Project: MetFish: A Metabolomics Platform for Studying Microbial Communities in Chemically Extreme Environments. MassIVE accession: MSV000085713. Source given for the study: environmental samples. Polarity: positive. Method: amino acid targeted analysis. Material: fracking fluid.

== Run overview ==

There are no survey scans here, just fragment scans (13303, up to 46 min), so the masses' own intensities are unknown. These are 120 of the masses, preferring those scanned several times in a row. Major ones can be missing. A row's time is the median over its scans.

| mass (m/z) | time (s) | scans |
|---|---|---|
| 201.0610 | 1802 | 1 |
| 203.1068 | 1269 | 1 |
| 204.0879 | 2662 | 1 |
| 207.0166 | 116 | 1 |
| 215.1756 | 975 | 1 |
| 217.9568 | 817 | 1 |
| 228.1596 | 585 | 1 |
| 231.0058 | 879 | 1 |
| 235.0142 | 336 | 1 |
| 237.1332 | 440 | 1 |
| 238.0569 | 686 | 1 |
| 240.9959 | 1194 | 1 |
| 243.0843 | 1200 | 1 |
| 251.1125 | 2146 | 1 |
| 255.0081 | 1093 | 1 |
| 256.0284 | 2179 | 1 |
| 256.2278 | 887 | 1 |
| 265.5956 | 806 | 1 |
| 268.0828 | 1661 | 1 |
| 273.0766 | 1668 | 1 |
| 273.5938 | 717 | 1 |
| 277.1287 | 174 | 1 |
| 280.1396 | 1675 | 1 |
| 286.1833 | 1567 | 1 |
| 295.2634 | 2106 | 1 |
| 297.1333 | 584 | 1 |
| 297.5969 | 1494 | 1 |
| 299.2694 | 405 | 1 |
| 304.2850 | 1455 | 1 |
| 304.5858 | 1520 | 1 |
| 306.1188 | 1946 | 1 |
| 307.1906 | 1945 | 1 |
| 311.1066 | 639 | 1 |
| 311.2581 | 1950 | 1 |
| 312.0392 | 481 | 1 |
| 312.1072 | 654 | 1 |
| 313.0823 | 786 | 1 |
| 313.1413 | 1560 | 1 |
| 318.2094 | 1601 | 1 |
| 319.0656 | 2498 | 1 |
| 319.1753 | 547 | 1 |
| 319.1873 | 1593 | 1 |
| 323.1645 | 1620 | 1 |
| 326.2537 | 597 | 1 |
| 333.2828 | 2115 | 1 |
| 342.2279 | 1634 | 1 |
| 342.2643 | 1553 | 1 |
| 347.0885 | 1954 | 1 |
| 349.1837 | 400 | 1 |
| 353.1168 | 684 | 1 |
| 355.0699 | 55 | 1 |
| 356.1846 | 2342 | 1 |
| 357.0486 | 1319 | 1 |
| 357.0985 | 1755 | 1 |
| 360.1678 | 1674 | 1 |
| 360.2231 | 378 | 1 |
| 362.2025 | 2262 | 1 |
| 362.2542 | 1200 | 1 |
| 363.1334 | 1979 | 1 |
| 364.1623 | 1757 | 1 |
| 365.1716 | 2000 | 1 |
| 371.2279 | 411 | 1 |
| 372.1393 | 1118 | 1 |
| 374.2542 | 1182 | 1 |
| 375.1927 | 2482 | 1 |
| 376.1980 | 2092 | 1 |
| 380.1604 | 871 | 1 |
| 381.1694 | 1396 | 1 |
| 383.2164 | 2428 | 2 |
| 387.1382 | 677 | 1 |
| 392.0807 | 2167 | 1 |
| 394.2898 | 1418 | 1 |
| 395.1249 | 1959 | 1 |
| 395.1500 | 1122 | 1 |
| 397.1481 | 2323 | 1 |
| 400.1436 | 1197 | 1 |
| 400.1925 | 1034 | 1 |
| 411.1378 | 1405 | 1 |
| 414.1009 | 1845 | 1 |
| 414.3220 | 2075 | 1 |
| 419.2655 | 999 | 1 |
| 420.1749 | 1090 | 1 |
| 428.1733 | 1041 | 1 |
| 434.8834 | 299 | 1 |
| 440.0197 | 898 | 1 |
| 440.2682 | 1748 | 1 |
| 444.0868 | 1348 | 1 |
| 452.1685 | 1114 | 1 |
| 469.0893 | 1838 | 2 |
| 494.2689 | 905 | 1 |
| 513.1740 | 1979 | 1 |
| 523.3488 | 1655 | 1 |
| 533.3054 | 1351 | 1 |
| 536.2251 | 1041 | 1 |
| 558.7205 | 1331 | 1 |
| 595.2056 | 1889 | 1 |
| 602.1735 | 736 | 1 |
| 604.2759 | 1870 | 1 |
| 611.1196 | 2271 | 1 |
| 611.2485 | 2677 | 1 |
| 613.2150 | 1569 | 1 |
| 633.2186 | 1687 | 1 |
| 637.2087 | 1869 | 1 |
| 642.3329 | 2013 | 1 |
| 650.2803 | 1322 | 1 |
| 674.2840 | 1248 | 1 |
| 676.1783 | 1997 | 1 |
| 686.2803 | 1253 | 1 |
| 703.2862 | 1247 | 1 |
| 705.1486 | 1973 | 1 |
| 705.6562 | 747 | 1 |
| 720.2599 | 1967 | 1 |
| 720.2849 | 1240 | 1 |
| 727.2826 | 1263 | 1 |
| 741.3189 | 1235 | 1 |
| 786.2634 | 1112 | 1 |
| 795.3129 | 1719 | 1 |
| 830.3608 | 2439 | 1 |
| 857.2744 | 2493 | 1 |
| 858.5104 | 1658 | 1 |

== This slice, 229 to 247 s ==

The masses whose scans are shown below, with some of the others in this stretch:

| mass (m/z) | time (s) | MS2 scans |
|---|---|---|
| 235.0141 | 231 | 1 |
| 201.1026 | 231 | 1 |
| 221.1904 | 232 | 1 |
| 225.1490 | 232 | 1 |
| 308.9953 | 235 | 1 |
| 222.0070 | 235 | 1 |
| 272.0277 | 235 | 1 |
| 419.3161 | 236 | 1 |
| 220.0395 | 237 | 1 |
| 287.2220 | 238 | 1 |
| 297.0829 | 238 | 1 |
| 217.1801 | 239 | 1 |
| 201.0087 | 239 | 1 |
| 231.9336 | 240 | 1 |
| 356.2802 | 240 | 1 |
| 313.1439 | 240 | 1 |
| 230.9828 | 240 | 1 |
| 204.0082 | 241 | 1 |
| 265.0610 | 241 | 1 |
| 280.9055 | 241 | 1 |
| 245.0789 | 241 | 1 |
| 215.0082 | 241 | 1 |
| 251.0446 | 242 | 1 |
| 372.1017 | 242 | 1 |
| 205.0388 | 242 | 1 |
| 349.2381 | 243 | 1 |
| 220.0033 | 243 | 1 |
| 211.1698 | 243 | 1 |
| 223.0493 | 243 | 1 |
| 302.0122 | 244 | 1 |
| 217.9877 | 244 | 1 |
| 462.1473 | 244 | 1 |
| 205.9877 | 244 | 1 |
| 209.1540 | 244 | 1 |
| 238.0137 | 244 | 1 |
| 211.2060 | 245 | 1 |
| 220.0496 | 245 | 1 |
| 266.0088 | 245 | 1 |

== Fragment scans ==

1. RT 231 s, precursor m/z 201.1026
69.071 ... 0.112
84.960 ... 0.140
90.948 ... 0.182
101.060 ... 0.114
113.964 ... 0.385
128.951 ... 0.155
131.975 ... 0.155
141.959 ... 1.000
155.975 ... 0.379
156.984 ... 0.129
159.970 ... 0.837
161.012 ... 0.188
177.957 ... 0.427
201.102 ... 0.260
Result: The ion is C12H13N2O+. Much of the strong signal is not assigned to this ion.

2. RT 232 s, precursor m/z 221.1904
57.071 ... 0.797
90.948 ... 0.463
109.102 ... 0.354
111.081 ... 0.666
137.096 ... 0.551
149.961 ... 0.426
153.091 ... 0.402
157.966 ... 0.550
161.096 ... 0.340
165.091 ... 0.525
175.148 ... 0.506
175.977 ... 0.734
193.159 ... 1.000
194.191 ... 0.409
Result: The ion is C15H25O+. Much of the strong signal is not assigned to this ion.

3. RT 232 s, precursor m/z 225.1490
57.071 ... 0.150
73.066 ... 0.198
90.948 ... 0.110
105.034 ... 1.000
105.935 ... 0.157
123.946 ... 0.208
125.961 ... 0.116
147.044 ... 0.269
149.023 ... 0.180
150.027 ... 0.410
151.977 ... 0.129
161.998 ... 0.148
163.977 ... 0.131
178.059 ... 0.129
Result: Likely formula C13H20O3 ([M+H]+, ion C13H21O3+).

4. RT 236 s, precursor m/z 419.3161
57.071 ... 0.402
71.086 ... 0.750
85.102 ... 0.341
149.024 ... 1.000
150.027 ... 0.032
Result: The ion is C26H43O4+. Likely class: Benzene and substituted derivatives.
Peak assignments: 149.024: C8H5O3+; 85.102: C6H13+; 71.086: C5H11+; 57.071: C4H9+

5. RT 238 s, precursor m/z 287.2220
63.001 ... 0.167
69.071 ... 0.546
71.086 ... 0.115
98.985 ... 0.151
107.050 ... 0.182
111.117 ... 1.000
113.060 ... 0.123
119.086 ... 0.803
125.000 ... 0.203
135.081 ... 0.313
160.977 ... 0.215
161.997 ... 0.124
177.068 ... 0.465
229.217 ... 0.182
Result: Likely formula C16H30O4 ([M+H]+, ion C16H31O4+).
Peak assignments: 229.217: C14H29O2+ loss of C2H2O2; 135.081: C9H11O+; 119.086: C9H11+; 113.060: C6H9O2+; 111.117: C8H15+; 107.050: C7H7O+; 71.086: C5H11+; 69.071: C5H9+

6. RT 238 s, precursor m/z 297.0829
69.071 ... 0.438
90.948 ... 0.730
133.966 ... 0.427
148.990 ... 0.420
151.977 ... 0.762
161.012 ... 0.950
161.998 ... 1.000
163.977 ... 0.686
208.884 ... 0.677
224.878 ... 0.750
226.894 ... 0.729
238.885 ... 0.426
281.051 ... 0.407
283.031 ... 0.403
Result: By mass alone: 69.071 C5H9+.

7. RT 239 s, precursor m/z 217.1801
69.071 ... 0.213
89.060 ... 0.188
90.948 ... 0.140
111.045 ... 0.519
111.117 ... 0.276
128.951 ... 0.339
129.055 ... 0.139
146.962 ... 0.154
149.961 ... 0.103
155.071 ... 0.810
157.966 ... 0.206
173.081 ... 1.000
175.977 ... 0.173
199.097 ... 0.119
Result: Likely formula C12H24O3 ([M+H]+, ion C12H25O3+). Much of the strong signal is not assigned to this ion.

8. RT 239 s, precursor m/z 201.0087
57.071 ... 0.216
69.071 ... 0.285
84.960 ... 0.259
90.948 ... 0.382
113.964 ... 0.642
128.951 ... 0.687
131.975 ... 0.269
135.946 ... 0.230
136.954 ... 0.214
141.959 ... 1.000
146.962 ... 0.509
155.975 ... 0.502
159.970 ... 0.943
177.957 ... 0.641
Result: Reads as inorganic or metal-containing ion.

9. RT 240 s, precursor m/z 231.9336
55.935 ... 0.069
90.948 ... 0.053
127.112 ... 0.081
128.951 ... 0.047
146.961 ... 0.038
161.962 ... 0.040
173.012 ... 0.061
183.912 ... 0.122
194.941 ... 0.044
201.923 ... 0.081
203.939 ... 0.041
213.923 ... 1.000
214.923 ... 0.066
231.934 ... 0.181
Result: Reads as inorganic or metal-containing ion.

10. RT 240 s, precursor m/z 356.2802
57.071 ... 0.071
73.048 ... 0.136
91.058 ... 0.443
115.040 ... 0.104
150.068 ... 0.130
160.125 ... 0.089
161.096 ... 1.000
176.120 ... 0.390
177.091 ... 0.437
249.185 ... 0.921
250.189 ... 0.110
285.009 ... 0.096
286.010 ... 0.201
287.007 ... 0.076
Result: Likely formula C20H34O4 ([M+NH4]+, ion C20H38NO4+).
Possible structures for C20H34O4 [M+NH4]+ (probability): 1,4-bis(2-tert-butylperoxypropan-2-yl)benzene, CC(C)(C)OOC(C)(C)c1ccc(C(C)(C)OOC(C)(C)C)cc1 (33%); other (67%)
Peak assignments: 177.091: C11H13O2+; 176.120: C12H16O+•; 161.096: C11H13O+; 150.068: C9H10O2+•; 115.040: C5H7O3+; 57.071: C4H9+

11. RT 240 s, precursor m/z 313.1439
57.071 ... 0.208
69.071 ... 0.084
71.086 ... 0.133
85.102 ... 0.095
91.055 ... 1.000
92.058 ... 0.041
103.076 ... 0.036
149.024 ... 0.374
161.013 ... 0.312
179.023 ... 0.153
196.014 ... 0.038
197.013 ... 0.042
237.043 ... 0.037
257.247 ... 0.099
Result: Tentatively Benzyl butyl phthalate, CCCCOC(=O)c1ccccc1C(=O)OCc1ccccc1 or a related isomer (C19H20O4, [M+H]+). Likely class: Benzene and substituted derivatives.
Peak assignments: 149.024: C8H5O3+; 91.055: C7H7+; 85.102: C6H13+; 71.086: C5H11+; 69.071: C5H9+; 57.071: C4H9+

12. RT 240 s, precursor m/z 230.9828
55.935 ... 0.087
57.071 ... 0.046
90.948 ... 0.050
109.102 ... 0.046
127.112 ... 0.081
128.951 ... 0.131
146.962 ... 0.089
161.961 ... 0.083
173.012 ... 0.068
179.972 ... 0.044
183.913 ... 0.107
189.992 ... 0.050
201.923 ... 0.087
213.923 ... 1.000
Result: Reads as inorganic or metal-containing ion.

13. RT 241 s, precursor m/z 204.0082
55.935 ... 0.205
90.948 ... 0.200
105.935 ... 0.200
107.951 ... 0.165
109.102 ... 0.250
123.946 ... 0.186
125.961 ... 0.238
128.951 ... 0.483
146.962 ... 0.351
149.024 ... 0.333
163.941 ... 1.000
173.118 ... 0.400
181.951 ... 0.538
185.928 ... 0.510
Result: Reads as iron adduct ion (FeC6H12O4+).

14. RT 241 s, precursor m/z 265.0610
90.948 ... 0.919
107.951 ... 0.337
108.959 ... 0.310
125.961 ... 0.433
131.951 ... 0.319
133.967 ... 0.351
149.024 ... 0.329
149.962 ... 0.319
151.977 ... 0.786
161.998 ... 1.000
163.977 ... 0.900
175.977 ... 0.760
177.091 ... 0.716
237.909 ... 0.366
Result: Reads as iron adduct ion (FeC8H19NO5+).

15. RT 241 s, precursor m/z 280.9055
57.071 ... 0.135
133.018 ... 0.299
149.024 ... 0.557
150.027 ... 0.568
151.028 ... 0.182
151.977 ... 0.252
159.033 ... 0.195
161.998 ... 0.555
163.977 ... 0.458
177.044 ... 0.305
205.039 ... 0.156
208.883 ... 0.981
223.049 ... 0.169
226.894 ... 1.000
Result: By mass alone: 57.071 C4H9+.

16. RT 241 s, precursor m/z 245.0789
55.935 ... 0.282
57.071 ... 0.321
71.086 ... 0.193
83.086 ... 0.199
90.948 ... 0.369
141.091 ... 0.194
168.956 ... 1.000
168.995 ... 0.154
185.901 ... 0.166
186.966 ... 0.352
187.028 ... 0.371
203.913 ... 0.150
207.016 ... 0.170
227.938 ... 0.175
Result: The ion is C12H14NaO4+. Another ion of the same compound would help confirm this. Much of the strong signal is not assigned to this ion.

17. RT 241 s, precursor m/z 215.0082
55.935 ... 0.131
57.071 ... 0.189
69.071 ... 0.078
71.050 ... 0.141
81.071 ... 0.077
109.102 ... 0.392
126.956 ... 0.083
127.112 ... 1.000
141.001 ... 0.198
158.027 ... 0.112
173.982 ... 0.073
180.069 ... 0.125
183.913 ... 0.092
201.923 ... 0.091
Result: No confident match or formula.

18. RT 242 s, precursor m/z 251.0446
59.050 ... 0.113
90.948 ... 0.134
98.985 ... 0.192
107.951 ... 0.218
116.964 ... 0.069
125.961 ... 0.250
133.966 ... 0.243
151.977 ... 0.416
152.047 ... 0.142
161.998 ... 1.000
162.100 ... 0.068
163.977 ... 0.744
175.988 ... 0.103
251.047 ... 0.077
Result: Reads as inorganic or metal-containing ion.

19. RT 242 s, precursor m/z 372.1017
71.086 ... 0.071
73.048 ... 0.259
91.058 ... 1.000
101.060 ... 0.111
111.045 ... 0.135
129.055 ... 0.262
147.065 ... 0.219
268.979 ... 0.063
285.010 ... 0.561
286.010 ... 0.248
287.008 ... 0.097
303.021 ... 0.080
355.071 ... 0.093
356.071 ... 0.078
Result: Reads as metal adduct ion.

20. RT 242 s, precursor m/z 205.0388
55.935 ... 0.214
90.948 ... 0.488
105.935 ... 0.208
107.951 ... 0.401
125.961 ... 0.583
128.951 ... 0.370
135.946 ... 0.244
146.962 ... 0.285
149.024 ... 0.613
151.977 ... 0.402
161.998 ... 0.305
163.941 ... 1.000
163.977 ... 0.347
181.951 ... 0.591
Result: Reads as inorganic or metal-containing ion.

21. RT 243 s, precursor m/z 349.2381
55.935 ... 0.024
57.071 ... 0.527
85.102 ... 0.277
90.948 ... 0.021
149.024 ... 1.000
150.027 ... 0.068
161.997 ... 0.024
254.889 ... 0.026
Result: Tentatively 2-O-(8-methylnonyl) 1-O-propyl benzene-1,2-dicarboxylate, CCCOC(=O)c1ccccc1C(=O)OCCCCCCCC(C)C or a related isomer (C21H32O4, [M+H]+).
Peak assignments: 149.024: C8H5O3+; 85.102: C6H13+; 57.071: C4H9+

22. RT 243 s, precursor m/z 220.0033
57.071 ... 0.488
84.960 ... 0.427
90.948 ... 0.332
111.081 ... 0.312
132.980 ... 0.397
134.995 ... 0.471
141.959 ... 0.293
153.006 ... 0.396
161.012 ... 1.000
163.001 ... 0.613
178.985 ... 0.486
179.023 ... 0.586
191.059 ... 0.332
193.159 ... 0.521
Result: Unknown.

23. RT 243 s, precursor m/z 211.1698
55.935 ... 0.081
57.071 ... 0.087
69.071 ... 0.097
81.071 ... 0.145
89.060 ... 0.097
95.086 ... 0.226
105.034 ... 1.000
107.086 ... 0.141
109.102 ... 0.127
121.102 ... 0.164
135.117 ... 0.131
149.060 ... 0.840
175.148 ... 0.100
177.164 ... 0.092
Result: The ion is C13H23O2+.

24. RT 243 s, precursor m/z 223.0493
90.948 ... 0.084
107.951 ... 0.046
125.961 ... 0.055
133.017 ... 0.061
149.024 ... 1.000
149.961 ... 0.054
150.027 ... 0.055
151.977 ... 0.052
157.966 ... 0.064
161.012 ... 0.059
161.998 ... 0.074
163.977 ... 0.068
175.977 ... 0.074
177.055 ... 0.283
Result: Reads as calcium adduct ion (CaC7H14NO3Na+).

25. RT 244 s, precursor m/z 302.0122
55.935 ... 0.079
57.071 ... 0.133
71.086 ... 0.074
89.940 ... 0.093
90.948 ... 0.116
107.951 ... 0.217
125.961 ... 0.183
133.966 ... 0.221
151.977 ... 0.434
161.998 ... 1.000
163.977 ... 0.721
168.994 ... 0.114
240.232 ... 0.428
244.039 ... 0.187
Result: Reads as iron adduct ion (FeC13H12NO4+).

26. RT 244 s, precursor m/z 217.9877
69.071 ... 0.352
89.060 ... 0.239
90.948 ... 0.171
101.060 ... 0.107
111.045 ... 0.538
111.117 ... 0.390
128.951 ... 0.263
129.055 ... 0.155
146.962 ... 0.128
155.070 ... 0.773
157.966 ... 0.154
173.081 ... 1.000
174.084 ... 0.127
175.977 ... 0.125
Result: Neutral losses: C2H4O2 to 157.966.

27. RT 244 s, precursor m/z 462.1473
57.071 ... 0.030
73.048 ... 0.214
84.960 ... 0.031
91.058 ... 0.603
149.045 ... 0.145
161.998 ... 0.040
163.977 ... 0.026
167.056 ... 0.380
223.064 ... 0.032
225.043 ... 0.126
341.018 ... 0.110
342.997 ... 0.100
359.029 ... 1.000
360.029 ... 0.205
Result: Reads as siloxane background ion.

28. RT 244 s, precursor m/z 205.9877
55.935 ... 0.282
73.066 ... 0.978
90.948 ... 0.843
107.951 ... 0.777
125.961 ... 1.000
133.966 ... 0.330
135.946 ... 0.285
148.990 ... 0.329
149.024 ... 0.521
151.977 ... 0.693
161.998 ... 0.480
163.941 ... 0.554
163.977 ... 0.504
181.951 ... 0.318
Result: Reads as inorganic or metal-containing ion.

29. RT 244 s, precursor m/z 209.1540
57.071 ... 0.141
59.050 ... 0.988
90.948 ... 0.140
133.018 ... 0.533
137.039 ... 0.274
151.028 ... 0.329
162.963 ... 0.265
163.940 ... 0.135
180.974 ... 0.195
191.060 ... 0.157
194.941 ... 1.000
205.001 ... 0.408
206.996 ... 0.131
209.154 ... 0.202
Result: Likely formula C13H20O2 ([M+H]+, ion C13H21O2+). Much of the strong signal is not assigned to this ion.

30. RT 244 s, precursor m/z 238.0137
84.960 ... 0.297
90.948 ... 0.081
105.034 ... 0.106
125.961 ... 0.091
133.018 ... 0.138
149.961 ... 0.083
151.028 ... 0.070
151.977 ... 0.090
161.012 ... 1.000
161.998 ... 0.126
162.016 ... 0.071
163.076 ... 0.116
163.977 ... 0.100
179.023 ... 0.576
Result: Reads as calcium adduct ion (CaC8H7N4ONa+).

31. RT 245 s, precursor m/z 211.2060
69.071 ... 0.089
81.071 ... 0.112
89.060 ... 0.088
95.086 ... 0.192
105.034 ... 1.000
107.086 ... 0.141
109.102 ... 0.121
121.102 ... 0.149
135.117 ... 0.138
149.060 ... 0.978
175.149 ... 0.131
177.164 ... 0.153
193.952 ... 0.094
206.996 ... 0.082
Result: Ion formula probably C14H27O+.

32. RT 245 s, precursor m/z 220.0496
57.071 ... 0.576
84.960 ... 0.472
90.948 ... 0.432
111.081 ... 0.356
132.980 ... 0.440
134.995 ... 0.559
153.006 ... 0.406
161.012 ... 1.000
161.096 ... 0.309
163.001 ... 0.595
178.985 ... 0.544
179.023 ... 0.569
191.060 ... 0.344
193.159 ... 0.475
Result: Reads as calcium adduct ion (CaC7H13N2O2Na+).

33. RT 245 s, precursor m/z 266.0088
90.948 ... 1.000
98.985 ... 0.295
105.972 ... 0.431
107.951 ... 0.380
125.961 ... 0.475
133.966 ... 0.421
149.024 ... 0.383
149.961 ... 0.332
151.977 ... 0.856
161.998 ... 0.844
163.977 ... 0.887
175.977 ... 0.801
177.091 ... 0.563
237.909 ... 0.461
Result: Reads as inorganic or metal-containing ion.

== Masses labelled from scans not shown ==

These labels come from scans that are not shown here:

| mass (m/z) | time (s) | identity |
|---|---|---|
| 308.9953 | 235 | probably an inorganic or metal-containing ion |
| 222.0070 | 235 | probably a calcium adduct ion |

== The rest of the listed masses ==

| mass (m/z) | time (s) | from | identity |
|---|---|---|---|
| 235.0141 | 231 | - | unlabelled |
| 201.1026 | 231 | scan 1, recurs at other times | probably C12H13N2O+ (the spectrum may be mixed) (perhaps background, or a peak's tail) |
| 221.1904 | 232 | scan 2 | probably C15H25O+ (the spectrum may be mixed) |
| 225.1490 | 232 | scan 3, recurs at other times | probably C13H20O3 [M+H]+ (perhaps background, or a peak's tail) |
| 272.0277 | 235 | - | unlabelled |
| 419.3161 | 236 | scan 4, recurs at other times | C26H43O4+ (perhaps background, or a peak's tail) |
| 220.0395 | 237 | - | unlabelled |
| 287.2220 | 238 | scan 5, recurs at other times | probably C16H30O4 [M+H]+ (perhaps background, or a peak's tail) |
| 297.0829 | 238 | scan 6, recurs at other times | unlabelled (perhaps background, or a peak's tail) |
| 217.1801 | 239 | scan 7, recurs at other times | probably C12H24O3 [M+H]+ (the spectrum may be mixed) (perhaps background, or a peak's tail) |
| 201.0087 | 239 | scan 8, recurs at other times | probably an inorganic or metal-containing ion (perhaps background, or a peak's tail) |
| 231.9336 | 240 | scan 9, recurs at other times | probably an inorganic or metal-containing ion (perhaps background, or a peak's tail) |
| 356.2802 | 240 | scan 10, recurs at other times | probably C20H34O4 [M+NH4]+ (perhaps background, or a peak's tail) |
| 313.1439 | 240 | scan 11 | tentatively Benzyl butyl phthalate or an isomer, C19H20O4 [M+H]+, usually a lab contaminant |
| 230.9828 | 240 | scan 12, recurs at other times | probably an inorganic or metal-containing ion (perhaps background, or a peak's tail) |
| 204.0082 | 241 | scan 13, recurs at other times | probably an iron adduct ion (perhaps background, or a peak's tail) |
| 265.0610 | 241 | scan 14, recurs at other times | probably an iron adduct ion (perhaps background, or a peak's tail) |
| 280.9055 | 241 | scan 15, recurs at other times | unlabelled (perhaps background, or a peak's tail) |
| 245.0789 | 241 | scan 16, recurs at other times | probably C12H14NaO4+ (the spectrum may be mixed) (perhaps background, or a peak's tail) |
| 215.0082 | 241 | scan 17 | unlabelled |
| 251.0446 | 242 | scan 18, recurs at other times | probably an inorganic or metal-containing ion (perhaps background, or a peak's tail) |
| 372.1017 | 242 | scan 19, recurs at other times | probably a metal adduct ion (perhaps background, or a peak's tail) |
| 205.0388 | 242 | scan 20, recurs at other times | probably an inorganic or metal-containing ion (perhaps background, or a peak's tail) |
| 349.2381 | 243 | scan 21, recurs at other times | tentatively 2-O-(8-methylnonyl) 1-O-propyl benzene-1,2-dicarboxylate or an isomer, C21H32O4 [M+H]+, usually a lab contaminant (perhaps background, or a peak's tail) |
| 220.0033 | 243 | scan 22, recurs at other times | unlabelled (perhaps background, or a peak's tail) |
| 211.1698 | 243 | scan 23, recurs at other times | probably C13H23O2+ (perhaps background, or a peak's tail) |
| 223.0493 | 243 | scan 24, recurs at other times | probably a calcium adduct ion (perhaps background, or a peak's tail) |
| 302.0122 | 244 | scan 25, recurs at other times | probably an iron adduct ion (perhaps background, or a peak's tail) |
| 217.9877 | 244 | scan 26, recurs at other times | unlabelled (perhaps background, or a peak's tail) |
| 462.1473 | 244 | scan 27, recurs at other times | probably a siloxane background ion (perhaps background, or a peak's tail) |
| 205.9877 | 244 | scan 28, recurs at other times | probably an inorganic or metal-containing ion (perhaps background, or a peak's tail) |
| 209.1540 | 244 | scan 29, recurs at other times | probably C13H20O2 [M+H]+ (the spectrum may be mixed) (perhaps background, or a peak's tail) |
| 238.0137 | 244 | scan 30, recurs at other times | probably a calcium adduct ion (perhaps background, or a peak's tail) |
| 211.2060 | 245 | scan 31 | tentatively C14H27O+ |
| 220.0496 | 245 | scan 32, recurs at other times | probably a calcium adduct ion (perhaps background, or a peak's tail) |
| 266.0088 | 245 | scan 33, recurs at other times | probably an inorganic or metal-containing ion (perhaps background, or a peak's tail) |